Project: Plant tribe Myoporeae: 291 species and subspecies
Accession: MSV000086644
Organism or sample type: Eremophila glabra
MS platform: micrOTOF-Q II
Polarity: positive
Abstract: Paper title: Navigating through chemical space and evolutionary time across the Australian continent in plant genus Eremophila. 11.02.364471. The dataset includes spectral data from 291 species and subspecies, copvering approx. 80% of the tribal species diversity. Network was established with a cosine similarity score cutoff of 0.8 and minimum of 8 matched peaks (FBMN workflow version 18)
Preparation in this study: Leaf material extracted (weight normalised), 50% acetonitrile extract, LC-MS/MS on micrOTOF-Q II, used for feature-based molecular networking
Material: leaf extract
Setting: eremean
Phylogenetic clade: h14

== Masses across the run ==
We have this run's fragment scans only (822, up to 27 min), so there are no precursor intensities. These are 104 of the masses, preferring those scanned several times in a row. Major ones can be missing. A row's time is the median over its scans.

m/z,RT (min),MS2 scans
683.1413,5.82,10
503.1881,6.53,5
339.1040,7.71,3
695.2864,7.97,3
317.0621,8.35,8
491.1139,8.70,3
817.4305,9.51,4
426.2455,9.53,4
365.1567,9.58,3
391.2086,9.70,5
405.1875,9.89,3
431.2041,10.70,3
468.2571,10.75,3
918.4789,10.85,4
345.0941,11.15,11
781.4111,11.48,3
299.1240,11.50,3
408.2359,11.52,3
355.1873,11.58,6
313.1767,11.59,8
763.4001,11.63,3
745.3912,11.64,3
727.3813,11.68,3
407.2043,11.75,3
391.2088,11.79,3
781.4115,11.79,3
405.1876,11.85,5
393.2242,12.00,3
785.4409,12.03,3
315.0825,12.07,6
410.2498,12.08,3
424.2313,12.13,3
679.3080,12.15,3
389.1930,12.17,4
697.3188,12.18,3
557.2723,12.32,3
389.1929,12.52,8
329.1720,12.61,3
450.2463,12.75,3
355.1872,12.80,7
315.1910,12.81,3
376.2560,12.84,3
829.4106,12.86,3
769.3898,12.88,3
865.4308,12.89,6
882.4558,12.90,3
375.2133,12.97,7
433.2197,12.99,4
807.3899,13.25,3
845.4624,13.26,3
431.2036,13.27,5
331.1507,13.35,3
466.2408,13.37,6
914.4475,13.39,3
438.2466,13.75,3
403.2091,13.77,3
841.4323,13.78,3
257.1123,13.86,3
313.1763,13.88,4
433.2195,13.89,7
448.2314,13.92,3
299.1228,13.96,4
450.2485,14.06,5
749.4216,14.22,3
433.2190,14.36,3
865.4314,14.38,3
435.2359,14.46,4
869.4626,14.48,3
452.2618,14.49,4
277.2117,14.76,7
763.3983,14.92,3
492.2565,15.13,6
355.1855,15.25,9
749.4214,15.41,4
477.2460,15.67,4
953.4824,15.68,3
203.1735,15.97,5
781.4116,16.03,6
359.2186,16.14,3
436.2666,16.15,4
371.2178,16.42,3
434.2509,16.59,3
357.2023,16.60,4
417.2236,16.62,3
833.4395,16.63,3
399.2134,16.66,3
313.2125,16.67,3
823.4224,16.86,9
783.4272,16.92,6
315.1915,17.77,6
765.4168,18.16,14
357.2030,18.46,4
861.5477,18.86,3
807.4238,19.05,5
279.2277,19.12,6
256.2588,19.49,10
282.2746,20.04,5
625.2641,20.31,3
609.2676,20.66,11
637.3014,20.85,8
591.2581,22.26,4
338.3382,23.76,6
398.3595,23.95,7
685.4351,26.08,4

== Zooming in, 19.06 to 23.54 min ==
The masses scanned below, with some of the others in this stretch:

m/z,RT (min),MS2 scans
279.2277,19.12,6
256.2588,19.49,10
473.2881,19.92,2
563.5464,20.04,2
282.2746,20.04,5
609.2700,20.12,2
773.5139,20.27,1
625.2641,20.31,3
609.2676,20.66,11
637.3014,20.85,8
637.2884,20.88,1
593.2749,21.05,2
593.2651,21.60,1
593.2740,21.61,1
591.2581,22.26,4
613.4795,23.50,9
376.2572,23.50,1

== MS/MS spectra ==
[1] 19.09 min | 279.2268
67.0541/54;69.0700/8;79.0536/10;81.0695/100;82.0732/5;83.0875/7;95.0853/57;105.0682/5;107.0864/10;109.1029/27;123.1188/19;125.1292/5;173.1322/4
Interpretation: Fragments: 95.0853 C7H11+, 81.0695 C6H9+. Tentatively the lipid FA 18:3 (C18H30O2, [M+H]+). Confidence 0.51.

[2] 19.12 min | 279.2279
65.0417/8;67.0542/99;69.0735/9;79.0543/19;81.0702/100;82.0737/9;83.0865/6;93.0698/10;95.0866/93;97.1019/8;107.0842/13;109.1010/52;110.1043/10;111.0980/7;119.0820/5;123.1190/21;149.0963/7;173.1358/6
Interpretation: Best ion formula, uncertain: C18H31O2+. A better scan would help confirm this. Confidence 0.74.

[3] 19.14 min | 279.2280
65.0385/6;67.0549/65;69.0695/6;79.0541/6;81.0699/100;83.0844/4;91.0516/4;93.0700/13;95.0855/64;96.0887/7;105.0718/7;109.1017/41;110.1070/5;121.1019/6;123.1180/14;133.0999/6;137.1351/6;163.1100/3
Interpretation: Best ion formula, uncertain: C18H31O2+. A better scan would help confirm this. Confidence 0.74.

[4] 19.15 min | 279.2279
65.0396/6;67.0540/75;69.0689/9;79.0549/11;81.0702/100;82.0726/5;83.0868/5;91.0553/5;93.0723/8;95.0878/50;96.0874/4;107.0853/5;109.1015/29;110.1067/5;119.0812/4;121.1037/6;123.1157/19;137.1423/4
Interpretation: Best ion formula, uncertain: C18H31O2+. A better scan would help confirm this. Confidence 0.73.

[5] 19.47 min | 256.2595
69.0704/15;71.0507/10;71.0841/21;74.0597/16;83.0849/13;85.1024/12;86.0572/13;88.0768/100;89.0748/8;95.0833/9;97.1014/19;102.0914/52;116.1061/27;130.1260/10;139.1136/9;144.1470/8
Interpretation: Assigned product ions: 102.0914 C5H12NO+, 88.0768 C4H10NO+. [M+H]+ of C16H33NO; probably Palmitamide, CCCCCCCCCCCCCCCC(N)=O or a near isomer. Confidence 0.85. Likely class: Fatty Acyls.

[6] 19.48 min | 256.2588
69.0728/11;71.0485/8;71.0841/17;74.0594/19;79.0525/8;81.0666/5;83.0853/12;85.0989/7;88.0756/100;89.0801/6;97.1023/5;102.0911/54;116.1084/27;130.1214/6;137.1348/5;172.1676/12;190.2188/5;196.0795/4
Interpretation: Fragments: 116.1084 C6H14NO+, 102.0911 C5H12NO+, 88.0756 C4H10NO+. [M+H]+ of C16H33NO; a weak lead is Palmitamide, CCCCCCCCCCCCCCCC(N)=O or something close to it. Confidence 0.62.
Structure candidates for C16H33NO [M+H]+, most likely first:
- Palmitamide, CCCCCCCCCCCCCCCC(N)=O 23%
- not listed 77%

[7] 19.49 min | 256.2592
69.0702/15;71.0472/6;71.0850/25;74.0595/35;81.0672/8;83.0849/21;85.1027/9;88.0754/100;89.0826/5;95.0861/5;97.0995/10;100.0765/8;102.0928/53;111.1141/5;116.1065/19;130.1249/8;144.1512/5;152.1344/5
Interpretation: Assigned product ions: 102.0928 C5H12NO+, 88.0754 C4H10NO+, 74.0595 C3H8NO+, 71.0850 C5H11+. [M+H]+ of C16H33NO; probably Palmitamide, CCCCCCCCCCCCCCCC(N)=O or a near isomer. Confidence 0.86. Likely class: Fatty Acyls.

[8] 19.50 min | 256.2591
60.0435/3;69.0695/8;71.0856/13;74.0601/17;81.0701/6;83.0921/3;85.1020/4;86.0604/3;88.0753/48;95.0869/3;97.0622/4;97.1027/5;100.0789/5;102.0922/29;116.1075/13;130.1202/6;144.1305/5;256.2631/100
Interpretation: Peaks explained: 102.0922 C5H12NO+, 88.0753 C4H10NO+, 74.0601 C3H8NO+. [M+H]+ of C16H33NO; a weak lead is Palmitamide, CCCCCCCCCCCCCCCC(N)=O or something close to it. Confidence 0.62.
Structure candidates for C16H33NO [M+H]+, most likely first:
- Palmitamide, CCCCCCCCCCCCCCCC(N)=O 23%
- not listed 77%

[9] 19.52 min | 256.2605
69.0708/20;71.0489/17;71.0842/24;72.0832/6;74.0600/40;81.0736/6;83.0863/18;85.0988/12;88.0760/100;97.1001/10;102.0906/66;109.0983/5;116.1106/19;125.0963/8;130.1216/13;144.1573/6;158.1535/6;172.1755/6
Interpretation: Fragments: 102.0906 C5H12NO+, 88.0760 C4H10NO+, 74.0600 C3H8NO+, 71.0842 C5H11+. [M+H]+ of C16H33NO; a weak lead is Palmitamide, CCCCCCCCCCCCCCCC(N)=O or something close to it. Confidence 0.62.
Structure candidates for C16H33NO [M+H]+, most likely first:
- Palmitamide, CCCCCCCCCCCCCCCC(N)=O 23%
- not listed 77%

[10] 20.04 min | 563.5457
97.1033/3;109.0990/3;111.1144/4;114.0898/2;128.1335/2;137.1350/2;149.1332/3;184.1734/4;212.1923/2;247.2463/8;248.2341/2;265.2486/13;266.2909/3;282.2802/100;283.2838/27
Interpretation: Ion formula C36H71N2O2+; adduct and structure open. Confidence 0.98. Likely class: Fatty Acyls.

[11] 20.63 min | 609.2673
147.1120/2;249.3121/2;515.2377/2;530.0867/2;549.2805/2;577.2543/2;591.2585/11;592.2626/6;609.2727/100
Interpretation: Precursor loses H2O to 591.2585. Best ion formula, uncertain: C32H42NaO10+. Confidence 0.52.

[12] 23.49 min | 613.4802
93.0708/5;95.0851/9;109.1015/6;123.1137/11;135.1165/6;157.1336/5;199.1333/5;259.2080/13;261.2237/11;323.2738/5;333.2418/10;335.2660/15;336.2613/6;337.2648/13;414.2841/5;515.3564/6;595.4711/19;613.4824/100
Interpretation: Precursor loses H2O to 595.4711. Ion C39H65O5+, likely [M+H]+ of C39H64O5; structure open. A better scan would help confirm this. Confidence 0.93.

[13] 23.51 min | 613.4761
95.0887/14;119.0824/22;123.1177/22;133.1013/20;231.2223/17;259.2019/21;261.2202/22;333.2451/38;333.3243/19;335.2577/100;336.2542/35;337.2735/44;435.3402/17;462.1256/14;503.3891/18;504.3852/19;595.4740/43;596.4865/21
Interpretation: Best ion formula, uncertain: C39H65O5+.

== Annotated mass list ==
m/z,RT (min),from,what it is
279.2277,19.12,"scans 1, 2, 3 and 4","tentatively FA 18:3, C18H30O2 [M+H]+"
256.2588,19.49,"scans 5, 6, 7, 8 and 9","likely Palmitamide or an isomer, C16H33NO [M+H]+, usually a lab contaminant"
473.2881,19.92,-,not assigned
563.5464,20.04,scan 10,C36H71N2O2+
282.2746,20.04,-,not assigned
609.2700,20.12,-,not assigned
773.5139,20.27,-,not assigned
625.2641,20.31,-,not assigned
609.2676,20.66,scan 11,tentatively C32H42NaO10+
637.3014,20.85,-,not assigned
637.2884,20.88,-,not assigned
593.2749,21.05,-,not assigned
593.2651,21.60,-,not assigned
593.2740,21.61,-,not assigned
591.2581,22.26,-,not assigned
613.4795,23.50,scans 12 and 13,probably C39H64O5 [M+H]+
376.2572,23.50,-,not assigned